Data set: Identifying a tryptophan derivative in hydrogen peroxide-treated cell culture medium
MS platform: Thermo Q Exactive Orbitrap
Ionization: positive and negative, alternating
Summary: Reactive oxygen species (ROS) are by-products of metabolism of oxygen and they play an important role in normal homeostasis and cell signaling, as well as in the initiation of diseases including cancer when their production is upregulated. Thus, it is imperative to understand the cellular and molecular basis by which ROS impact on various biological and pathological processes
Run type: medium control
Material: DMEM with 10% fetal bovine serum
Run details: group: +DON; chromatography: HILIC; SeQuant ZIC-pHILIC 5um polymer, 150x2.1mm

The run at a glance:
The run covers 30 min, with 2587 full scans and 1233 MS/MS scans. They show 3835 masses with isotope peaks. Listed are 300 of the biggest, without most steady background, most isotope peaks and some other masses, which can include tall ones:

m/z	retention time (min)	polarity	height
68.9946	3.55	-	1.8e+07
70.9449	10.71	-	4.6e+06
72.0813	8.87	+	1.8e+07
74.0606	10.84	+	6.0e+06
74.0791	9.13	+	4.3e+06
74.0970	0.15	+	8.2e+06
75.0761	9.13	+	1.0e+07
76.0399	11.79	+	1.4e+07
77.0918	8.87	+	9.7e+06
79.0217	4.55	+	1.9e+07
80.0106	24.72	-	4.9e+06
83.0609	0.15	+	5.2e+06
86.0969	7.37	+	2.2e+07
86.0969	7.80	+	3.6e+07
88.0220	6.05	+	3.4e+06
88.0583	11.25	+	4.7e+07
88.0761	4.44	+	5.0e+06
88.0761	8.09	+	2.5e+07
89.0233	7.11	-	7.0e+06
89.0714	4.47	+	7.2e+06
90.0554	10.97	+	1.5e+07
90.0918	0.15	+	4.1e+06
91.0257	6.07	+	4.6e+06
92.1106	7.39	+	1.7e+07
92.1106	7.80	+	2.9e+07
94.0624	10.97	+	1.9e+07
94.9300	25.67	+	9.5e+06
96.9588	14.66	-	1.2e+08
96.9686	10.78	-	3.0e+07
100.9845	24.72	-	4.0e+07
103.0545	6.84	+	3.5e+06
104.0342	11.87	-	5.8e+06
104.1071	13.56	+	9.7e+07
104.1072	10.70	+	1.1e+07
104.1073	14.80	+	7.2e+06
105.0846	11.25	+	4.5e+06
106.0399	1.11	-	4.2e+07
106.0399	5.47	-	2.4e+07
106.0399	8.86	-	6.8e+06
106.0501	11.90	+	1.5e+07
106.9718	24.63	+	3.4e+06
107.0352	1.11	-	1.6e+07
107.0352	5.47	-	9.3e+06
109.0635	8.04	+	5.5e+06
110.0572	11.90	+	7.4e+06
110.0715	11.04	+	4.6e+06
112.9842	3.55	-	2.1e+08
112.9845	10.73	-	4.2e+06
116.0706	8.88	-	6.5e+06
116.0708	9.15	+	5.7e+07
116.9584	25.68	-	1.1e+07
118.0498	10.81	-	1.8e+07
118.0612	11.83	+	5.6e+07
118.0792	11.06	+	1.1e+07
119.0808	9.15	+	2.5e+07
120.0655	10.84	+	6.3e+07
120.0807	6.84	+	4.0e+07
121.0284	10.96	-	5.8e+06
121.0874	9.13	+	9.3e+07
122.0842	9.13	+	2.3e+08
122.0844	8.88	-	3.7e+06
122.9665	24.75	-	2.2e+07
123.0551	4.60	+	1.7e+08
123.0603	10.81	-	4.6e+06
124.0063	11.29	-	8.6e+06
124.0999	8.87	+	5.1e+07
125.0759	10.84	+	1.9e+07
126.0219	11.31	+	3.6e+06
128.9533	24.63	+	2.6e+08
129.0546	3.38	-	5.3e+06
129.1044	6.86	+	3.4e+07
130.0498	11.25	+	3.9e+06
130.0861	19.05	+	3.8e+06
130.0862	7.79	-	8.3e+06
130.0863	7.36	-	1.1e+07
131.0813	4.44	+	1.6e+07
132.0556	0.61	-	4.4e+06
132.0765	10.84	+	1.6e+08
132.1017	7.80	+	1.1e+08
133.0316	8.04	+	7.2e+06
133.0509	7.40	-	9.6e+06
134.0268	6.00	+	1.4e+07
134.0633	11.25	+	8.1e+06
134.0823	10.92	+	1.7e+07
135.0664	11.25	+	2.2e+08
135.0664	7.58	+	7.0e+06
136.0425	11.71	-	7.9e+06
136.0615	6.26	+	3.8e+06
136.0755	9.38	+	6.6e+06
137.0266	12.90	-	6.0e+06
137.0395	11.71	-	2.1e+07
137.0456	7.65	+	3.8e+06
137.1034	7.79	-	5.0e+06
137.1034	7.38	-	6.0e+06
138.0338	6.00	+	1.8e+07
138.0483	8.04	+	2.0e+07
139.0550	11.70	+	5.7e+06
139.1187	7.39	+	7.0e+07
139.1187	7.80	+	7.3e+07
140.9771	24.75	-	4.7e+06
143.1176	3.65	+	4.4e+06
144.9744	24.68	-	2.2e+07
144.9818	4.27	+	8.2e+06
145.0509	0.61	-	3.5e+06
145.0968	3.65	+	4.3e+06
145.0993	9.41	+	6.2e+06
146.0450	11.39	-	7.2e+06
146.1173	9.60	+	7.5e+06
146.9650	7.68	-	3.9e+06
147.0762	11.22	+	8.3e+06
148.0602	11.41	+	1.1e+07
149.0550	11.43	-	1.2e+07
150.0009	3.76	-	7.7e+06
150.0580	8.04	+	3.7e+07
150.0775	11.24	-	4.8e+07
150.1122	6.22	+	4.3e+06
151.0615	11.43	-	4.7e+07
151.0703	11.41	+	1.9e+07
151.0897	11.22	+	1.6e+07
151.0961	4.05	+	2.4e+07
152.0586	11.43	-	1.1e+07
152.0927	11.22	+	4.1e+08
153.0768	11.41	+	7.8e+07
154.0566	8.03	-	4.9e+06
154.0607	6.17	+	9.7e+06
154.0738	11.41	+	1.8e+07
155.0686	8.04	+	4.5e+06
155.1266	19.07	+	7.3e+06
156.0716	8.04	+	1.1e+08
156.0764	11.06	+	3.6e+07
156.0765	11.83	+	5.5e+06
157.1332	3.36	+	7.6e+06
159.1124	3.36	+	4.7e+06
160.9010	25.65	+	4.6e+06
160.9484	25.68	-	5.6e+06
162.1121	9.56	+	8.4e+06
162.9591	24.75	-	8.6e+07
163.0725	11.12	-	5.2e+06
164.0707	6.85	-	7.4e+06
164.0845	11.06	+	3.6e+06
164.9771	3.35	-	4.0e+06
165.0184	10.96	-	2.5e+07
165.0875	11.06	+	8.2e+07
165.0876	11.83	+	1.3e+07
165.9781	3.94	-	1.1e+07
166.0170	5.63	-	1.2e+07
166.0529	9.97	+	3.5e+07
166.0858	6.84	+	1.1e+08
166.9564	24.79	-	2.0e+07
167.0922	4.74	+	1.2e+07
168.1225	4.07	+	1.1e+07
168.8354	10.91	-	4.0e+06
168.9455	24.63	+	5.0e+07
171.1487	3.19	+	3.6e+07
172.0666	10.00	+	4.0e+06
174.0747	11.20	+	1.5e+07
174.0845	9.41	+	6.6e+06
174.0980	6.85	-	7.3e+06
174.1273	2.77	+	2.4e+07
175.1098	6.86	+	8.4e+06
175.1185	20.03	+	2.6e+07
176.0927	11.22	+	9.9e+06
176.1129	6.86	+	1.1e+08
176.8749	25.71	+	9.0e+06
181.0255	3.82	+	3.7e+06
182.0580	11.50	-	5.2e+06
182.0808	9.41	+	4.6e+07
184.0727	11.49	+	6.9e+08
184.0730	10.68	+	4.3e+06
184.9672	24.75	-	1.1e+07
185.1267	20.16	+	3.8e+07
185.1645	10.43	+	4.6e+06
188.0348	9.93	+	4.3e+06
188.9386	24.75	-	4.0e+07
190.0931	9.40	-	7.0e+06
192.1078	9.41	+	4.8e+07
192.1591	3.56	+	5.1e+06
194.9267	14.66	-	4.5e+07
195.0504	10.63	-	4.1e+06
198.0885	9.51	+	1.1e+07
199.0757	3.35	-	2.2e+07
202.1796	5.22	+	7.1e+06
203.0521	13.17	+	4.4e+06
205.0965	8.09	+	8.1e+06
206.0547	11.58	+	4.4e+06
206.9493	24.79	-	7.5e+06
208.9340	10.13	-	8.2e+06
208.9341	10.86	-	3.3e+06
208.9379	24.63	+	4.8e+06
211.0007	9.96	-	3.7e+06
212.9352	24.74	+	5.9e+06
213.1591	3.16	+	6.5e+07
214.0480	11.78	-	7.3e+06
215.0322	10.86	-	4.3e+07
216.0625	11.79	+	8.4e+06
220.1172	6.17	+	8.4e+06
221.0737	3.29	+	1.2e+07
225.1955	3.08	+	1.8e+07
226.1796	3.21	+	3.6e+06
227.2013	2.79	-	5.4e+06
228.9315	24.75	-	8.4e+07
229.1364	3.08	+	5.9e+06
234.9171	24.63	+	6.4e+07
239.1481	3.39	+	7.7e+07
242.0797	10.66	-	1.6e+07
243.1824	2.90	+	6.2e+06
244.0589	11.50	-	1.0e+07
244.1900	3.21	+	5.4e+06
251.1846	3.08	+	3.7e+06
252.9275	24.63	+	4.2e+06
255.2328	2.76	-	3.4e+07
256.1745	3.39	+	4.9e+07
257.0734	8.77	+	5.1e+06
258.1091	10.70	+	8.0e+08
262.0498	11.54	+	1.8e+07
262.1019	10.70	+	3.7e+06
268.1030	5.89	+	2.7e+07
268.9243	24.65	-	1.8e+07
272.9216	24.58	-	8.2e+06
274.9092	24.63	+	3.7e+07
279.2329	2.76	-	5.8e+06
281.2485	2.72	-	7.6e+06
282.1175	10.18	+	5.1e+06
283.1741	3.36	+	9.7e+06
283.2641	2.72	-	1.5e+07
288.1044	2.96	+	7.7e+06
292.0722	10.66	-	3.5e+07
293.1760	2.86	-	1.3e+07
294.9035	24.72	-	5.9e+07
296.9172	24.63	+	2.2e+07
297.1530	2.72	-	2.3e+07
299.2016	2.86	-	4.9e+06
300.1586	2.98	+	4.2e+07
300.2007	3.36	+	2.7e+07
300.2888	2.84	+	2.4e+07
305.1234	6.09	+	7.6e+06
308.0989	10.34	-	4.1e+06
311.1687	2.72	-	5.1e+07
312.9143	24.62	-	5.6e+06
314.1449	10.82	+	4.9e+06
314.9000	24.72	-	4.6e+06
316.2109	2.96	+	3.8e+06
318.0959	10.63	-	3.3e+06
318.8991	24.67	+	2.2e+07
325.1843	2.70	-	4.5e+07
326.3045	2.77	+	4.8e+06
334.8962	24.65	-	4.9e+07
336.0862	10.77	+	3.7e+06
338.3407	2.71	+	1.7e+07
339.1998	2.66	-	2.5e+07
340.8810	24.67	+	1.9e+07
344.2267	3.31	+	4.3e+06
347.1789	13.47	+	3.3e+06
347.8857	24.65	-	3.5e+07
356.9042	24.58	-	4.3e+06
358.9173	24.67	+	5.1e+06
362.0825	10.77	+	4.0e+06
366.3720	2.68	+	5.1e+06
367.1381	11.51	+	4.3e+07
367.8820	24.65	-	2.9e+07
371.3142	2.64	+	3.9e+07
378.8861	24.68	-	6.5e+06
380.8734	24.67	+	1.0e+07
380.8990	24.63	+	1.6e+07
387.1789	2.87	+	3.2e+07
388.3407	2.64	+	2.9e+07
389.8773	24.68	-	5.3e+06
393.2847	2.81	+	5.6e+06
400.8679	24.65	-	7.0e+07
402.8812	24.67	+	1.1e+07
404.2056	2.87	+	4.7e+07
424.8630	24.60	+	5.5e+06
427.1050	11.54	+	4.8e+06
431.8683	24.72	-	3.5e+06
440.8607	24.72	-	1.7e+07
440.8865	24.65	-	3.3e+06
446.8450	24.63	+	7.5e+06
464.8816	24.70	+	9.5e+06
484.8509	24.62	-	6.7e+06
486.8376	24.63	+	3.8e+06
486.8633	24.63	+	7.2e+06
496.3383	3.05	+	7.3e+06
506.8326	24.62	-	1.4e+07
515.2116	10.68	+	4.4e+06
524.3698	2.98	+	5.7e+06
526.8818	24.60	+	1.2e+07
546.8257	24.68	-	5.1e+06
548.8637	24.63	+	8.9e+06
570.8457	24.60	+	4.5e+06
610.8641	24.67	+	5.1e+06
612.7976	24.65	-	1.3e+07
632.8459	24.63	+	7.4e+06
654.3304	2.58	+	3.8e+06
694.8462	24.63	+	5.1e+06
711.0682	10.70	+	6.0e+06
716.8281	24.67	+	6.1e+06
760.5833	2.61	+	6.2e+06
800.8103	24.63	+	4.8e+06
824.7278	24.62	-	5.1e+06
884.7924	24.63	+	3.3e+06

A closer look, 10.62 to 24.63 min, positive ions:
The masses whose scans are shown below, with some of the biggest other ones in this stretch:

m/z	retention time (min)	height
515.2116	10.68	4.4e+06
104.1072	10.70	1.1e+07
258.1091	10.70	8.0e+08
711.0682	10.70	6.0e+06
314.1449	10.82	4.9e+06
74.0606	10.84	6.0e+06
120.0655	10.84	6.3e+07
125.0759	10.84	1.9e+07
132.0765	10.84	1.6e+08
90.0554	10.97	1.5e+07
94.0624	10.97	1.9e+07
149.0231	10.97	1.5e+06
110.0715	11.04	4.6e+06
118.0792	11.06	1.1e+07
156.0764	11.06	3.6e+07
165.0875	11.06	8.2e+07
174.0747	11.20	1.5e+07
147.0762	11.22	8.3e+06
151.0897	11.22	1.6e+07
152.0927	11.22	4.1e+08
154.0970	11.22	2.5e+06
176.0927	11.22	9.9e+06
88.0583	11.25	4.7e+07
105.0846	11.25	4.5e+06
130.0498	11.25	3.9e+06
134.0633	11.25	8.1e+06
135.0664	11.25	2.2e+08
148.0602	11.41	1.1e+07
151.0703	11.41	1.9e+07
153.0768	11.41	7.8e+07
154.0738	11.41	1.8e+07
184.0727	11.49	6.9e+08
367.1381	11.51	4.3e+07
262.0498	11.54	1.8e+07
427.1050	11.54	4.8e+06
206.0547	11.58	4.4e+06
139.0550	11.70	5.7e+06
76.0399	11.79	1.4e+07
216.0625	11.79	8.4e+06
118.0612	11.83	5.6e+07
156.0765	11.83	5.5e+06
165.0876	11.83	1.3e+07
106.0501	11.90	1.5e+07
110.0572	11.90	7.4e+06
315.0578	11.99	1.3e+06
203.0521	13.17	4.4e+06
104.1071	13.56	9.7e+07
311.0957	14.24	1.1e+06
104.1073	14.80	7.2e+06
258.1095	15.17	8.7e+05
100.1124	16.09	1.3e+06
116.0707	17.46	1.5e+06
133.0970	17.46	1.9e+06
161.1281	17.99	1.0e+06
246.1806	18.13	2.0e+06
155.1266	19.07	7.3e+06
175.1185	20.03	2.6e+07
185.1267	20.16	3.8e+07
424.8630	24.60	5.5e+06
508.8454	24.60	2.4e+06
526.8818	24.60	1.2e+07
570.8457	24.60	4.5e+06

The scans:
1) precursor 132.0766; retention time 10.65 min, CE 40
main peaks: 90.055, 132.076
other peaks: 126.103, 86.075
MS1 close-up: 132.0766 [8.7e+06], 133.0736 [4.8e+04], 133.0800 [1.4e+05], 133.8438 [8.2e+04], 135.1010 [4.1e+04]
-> C4H10N3O2+; most likely C4H9N3O2 as [M+H]+. No structure assigned. Confidence 0.82. Likely class: Carboxylic acids and derivatives.
Assigned peaks: 90.055 = C3H8NO2+ (CH2N2 lost); 132.076 = C4H10N3O2+ precursor
Candidates for C4H9N3O2 [M+H]+, with the chance of each: Creatine, CN(CC(=O)O)C(=N)N (0.38); 2-carbamimidamidopropanoic acid, CC(NC(=N)N)C(=O)O (0.17); none of these (0.45)

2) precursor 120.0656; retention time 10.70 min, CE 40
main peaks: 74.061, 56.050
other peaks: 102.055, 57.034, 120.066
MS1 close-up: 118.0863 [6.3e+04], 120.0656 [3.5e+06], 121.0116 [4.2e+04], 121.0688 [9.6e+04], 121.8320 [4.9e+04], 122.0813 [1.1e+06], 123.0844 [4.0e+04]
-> C4H10NO3+; most likely C4H9NO3 as [M+H]+. No structure assigned. Confidence 1.00.
Assigned peaks: 56.050 = C3H6N+ (CH2O2 + H2O lost); 57.034 = C3H5O+ (CH5NO2 lost); 74.061 = C3H8NO+ (CH2O2 lost); 102.055 = C4H8NO2+ (H2O lost); 120.066 = C4H10NO3+ precursor
Candidates for C4H9NO3 [M+H]+, with the chance of each: threonine, CC(O)C(N)C(=O)O (0.16); none of these (0.84)

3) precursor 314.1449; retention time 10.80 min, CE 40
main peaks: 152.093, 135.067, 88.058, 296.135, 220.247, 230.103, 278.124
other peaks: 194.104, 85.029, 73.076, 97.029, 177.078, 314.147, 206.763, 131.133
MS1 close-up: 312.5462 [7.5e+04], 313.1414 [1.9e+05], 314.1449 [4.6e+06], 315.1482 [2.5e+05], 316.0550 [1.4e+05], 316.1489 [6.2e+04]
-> Mass differences fit 2 H2O to 278.124, C6H10O5 to 152.093. No formula scored well. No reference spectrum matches.

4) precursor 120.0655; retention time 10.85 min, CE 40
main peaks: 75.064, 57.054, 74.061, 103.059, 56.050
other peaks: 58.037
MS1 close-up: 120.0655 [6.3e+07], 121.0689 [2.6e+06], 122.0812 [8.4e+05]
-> C4H10NO3+; most likely C4H9NO3 as [M+H]+. No structure assigned.

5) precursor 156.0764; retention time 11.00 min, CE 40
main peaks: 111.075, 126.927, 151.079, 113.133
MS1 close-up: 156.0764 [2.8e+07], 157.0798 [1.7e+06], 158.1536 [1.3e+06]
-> Best ion formula, uncertain: C6H10N3O2+. Some main peaks are unassigned, so the spectrum may be mixed.

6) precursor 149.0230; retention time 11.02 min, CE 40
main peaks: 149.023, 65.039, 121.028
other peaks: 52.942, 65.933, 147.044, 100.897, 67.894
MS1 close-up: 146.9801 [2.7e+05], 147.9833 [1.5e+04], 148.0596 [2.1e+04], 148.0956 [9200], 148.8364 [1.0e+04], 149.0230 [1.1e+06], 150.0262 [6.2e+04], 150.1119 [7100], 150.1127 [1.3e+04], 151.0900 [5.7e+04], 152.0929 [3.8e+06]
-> The ion is C8H5O3+. Confidence 0.98.
Assigned peaks: 65.039 = C5H5+ (C3O3 lost); 121.028 = C7H5O2+ (CO lost); 149.023 = C8H5O3+ precursor

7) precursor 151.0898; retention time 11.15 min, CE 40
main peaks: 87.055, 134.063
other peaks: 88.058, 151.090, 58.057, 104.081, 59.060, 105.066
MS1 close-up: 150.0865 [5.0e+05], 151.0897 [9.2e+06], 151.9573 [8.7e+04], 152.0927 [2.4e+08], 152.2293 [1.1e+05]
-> Mass differences fit NH3 to 134.063. No formula scored well. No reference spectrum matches.

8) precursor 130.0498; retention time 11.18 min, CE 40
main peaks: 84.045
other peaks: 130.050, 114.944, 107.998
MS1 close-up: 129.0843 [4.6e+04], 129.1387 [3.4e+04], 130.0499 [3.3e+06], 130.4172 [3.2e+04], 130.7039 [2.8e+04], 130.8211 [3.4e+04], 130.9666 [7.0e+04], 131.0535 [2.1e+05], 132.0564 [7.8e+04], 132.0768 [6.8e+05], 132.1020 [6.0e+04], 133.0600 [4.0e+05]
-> The ion is C5H8NO3+. Confidence 1.00.
Assigned peaks: 84.045 = C4H6NO+ (CH2O2 lost); 130.050 = C5H8NO3+ precursor
Candidates for C5H7NO3 [M+H]+, with the chance of each: Pyroglutamic acid, O=C1CCC(C(=O)O)N1 (0.07); 4-Oxoproline, O=C1CNC(C(=O)O)C1 (0.05); none of these (0.88)

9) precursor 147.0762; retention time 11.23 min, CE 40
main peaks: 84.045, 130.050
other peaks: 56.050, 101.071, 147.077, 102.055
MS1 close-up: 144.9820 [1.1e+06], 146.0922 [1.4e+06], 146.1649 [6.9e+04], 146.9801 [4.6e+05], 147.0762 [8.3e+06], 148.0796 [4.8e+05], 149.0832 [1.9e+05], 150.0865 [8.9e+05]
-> [M+H]+ of Glutamine (C5H10N2O3); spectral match. N=C(O)CCC(N)C(=O)O.
Assigned peaks: 56.050 = C3H6N+ (C2H5NO3 lost); 84.045 = C4H6NO+ (CH5NO2 lost); 101.071 = C4H9N2O+ (CH2O2 lost); 102.055 = C4H8NO2+ (CH3NO lost); 130.050 = C5H8NO3+ (NH3 lost); 147.077 = C5H11N2O3+ precursor

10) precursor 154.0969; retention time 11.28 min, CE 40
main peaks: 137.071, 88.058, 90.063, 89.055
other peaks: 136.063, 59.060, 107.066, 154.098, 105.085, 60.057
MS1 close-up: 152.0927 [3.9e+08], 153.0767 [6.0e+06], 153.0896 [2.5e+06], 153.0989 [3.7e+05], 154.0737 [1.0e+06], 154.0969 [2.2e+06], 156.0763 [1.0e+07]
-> Mass differences fit NH3 to 137.071. No formula scored well. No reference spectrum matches.

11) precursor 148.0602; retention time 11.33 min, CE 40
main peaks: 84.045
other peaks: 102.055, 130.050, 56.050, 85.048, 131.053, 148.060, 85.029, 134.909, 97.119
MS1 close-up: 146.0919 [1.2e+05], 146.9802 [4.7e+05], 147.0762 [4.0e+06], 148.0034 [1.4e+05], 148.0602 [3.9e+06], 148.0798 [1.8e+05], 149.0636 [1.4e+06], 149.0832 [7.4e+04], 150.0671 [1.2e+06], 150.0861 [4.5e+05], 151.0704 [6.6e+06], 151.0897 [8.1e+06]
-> glutamic acid, C5H9NO4, [M+H]+, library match (level 2). SMILES NC(CCC(=O)O)C(=O)O.
Assigned peaks: 56.050 = C3H6N+ (C2H4O4 lost); 84.045 = C4H6NO+ (CH2O2 + H2O lost); 85.029 = C4H5O2+ (CH5NO2 lost); 102.055 = C4H8NO2+ (CH2O2 lost); 130.050 = C5H8NO3+ (H2O lost); 148.060 = C5H10NO4+ precursor

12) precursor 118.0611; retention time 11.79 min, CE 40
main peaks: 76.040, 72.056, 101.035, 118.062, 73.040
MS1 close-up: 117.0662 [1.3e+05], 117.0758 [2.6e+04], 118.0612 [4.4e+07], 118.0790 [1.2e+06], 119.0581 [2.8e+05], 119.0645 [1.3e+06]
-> C3H8N3O2+; most likely C3H7N3O2 as [M+H]+. No structure assigned. Confidence 0.99.
Assigned peaks: 73.040 = C2H5N2O+ (CH3NO lost); 76.040 = C2H6NO2+ (CH2N2 lost); 101.035 = C3H5N2O2+ (NH3 lost); 118.062 = C3H8N3O2+ precursor

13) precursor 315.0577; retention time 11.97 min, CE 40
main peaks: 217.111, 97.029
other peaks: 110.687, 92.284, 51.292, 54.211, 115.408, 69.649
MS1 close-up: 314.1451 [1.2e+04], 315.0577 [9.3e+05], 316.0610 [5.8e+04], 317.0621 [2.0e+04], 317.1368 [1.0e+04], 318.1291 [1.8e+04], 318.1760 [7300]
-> Best ion formula, uncertain: C8H16N2O9P+. A better scan would help confirm this. Some main peaks are unassigned, so the spectrum may be mixed.

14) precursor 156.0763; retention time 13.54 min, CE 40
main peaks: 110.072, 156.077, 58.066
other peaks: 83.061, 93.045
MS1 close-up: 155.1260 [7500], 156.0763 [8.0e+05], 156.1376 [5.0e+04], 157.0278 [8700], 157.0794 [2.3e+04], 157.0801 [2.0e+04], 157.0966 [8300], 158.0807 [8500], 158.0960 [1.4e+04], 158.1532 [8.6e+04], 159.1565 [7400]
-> [M+H]+ of C6H9N3O2; probably histidine, NC(Cc1c[nH]cn1)C(=O)O or a near isomer. Confidence 0.82. Likely class: Carboxylic acids and derivatives.
Assigned peaks: 58.066 = C3H8N+ (C3H2N2O2 lost); 83.061 = C4H7N2+ (C2H3NO2 lost); 93.045 = C5H5N2+ (CH5NO2 lost); 110.072 = C5H8N3+ (CH2O2 lost); 156.077 = C6H10N3O2+ precursor
Candidates for C6H9N3O2 [M+H]+, with the chance of each: histidine, NC(Cc1c[nH]cn1)C(=O)O (0.44); none of these (0.56)

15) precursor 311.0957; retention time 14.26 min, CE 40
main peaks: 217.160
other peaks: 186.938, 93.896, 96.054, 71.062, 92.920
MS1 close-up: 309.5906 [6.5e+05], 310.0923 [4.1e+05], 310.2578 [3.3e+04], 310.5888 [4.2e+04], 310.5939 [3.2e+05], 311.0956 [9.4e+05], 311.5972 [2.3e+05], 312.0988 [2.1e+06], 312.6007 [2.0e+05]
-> Reads as multiply charged ion. This ion alone may not settle the call. Confidence 0.90.

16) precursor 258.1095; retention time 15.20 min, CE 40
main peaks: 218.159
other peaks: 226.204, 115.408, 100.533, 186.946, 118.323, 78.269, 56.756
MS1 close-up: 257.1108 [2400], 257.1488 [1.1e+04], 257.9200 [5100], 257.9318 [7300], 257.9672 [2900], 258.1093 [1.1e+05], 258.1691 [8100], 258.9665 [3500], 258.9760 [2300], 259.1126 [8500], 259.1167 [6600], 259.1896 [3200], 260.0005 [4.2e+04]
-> Best ion formula, uncertain: C8H21NO6P+. Some main peaks are unassigned, so the spectrum may be mixed.

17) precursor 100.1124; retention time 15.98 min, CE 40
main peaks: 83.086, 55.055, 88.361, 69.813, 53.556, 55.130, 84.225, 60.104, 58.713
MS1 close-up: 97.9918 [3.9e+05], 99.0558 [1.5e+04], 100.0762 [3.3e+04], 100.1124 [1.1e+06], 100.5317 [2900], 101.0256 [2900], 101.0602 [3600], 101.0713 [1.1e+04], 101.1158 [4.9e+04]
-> The ion is C6H14N+. Some main peaks are unassigned, so the spectrum may be mixed.

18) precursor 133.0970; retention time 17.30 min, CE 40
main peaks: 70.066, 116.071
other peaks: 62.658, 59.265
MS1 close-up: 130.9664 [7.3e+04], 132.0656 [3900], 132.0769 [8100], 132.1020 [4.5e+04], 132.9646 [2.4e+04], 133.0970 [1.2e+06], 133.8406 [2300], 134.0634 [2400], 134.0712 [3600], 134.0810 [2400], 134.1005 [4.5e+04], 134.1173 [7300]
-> Tentatively Ornithine, NCCCC(N)C(=O)O (C5H12N2O2, [M+H]+). Confidence 0.67.
Assigned peaks: 70.066 = C4H8N+ (CH5NO2 lost); 116.071 = C5H10NO2+ (NH3 lost)
Candidates for C5H12N2O2 [M+H]+, with the chance of each: Ornithine, NCCCC(N)C(=O)O (0.67); none of these (0.33)

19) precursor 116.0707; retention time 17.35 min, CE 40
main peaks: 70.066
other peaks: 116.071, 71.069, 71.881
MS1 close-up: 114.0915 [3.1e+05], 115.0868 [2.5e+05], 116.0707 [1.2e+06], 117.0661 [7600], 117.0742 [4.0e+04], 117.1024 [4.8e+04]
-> Appears at about the same time as scan 18, and the two masses fit one molecule, C5H12N2O2, as [M+H]+ there and [M+H-NH3]+ here. That would make the ion C5H10NO2+.
Assigned peaks: 70.066 = C4H8N+ (CH2O2 lost); 116.071 = C5H10NO2+ precursor
Candidates for C5H9NO2 [M+H]+, with the chance of each: Proline, O=C(O)C1CCCN1 (0.32); 2-amino-3-methylbut-3-enoic acid, C=C(C)C(N)C(=O)O (0.04); none of these (0.64)

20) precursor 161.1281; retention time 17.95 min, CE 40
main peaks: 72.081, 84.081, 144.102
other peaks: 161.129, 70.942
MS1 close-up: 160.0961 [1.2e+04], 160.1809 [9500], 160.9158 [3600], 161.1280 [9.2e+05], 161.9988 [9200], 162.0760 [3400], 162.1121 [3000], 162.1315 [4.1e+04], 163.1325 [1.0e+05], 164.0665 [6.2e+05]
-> The ion is C7H17N2O2+. Confidence 1.00.
Assigned peaks: 72.081 = C4H10N+ (C3H7NO2 lost); 84.081 = C5H10N+ (C2H7NO2 lost); 144.102 = C7H14NO2+ (NH3 lost); 161.129 = C7H17N2O2+ precursor

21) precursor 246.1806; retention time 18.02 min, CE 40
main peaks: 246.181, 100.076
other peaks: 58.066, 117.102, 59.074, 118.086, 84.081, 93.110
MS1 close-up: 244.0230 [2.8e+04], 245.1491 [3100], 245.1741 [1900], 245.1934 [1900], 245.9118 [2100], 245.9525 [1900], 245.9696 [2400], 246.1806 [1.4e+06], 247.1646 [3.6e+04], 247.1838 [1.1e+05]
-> The ion is C11H24N3O3+. Confidence 1.00. Likely class: Carboxylic acids and derivatives.
Assigned peaks: 58.066 = C3H8N+; 84.081 = C5H10N+; 100.076 = C5H10NO+; 117.102 = C5H13N2O+; 118.086 = C5H12NO2+; 246.181 = C11H24N3O3+ precursor
Candidates for C11H24N3O3 [M]+, with the chance of each: C[N+](C)(C)CC(=O)NCCCCC(N)C(=O)O (0.22); C[N+](C)(C)CC(=O)NC(CCCCN)C(=O)O (in silico) (0.12); none of these (0.66)

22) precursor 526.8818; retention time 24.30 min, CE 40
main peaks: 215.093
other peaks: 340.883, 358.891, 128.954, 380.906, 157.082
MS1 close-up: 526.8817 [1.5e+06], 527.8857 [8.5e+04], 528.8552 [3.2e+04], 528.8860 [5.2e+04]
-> Reads as inorganic or metal-containing ion. A better scan would help confirm this. Confidence 0.78.

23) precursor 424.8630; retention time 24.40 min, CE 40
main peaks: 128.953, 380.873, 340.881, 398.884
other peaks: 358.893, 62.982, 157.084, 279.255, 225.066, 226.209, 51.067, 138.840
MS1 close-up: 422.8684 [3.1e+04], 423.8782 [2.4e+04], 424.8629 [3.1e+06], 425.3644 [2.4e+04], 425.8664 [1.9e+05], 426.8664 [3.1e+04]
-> Reads as inorganic or metal-containing ion. Confidence 0.80.

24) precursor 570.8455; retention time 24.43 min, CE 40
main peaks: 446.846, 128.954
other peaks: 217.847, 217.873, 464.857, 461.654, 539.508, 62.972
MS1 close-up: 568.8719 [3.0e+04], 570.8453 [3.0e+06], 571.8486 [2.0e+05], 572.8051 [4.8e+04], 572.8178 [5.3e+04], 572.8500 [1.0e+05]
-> Reads as inorganic or metal-containing ion. Confidence 0.80.

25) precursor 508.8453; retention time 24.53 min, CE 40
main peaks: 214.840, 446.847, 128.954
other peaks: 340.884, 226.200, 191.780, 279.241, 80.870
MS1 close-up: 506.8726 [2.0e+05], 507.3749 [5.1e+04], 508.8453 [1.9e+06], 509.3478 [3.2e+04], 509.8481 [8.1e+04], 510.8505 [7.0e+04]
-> Reads as inorganic or metal-containing ion. Confidence 0.65.

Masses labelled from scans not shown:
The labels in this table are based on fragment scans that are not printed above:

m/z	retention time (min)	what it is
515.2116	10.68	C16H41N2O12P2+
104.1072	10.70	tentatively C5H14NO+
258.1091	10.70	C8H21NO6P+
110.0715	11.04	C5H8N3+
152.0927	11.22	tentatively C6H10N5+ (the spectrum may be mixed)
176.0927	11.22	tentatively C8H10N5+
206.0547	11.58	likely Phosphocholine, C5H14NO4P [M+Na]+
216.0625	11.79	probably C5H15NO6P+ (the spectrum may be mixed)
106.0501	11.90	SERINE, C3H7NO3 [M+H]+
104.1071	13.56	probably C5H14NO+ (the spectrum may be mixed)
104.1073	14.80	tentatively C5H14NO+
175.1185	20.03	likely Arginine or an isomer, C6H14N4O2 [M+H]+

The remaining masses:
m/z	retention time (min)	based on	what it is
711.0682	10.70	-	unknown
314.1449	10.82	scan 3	unknown
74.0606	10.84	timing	probably an in-source fragment of the molecule that gives 120.0655 (C4H9NO3)
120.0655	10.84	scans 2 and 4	probably C4H9NO3 [M+H]+
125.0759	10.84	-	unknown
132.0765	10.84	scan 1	probably C4H9N3O2 [M+H]+
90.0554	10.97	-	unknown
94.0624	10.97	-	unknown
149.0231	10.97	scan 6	C8H5O3+
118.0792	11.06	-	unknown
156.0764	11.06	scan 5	tentatively C6H10N3O2+ (the spectrum may be mixed)
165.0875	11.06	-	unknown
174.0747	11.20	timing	probably [M+Na]+ of the molecule that gives 152.0927 (tentatively C6H9N5)
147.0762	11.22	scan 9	putatively Glutamine, C5H10N2O3 [M+H]+
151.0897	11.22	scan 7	unknown
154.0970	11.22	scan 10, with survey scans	probably an isotope peak of 152.0927
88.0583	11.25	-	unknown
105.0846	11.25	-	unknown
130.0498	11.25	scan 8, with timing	probably [M+H-NH3]+ of the molecule that gives 147.0762 (putatively Glutamine)
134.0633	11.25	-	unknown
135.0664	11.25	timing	probably [M+H-NH3]+ of the molecule that gives 152.0927 (tentatively C6H9N5)
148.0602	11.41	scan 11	putatively glutamic acid, C5H9NO4 [M+H]+
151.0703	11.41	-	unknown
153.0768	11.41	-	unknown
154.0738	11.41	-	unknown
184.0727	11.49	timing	probably [M+H]+ of the molecule that gives 206.0547 (likely Phosphocholine)
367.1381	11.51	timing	probably [2M+H]+ of the molecule that gives 206.0547 (likely Phosphocholine)
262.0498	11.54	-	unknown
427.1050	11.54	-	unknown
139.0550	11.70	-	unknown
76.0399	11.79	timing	probably an in-source fragment of the molecule that gives 118.0612 (C3H7N3O2)
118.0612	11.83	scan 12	probably C3H7N3O2 [M+H]+
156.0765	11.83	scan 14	likely histidine or an isomer, C6H9N3O2 [M+H]+
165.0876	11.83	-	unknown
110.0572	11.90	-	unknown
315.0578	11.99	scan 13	tentatively C8H16N2O9P+ (the spectrum may be mixed)
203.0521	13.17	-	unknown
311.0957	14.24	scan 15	probably a multiply charged ion
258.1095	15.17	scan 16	tentatively C8H21NO6P+ (the spectrum may be mixed)
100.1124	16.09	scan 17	probably C6H14N+ (the spectrum may be mixed)
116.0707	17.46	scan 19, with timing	probably [M+H-NH3]+ of the molecule that gives 133.0970 (tentatively Ornithine)
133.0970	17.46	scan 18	tentatively Ornithine, C5H12N2O2 [M+H]+
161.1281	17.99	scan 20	C7H17N2O2+
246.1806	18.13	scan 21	C11H24N3O3+
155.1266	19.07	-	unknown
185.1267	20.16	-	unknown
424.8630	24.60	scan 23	probably an inorganic or metal-containing ion
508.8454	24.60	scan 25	probably an inorganic or metal-containing ion
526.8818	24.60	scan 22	probably an inorganic or metal-containing ion
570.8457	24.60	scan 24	probably an inorganic or metal-containing ion

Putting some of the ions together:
- At 10.84 min, 2 masses probably come from one molecule, C4H9NO3: 120.0655 [M+H]+ and 74.0606 fragment.
- At 11.22 min, 2 masses probably come from one molecule, putatively Glutamine (C5H10N2O3): 147.0762 [M+H]+ and 130.0498 [M+H-NH3]+.
- At 11.22 min, 3 masses probably come from one molecule, C6H9N5: 152.0927 [M+H]+, 174.0747 [M+Na]+ and 135.0664 [M+H-NH3]+.
- At 11.58 min, 3 masses probably come from one molecule, likely Phosphocholine (C5H14NO4P): 206.0547 [M+Na]+, 184.0727 [M+H]+ and 367.1381 [2M+H]+.
- At 11.83 min, 2 masses probably come from one molecule, C3H7N3O2: 118.0612 [M+H]+ and 76.0399 fragment.
- At 17.46 min, 2 masses probably come from one molecule, tentatively Ornithine (C5H12N2O2): 133.0970 [M+H]+ and 116.0707 [M+H-NH3]+.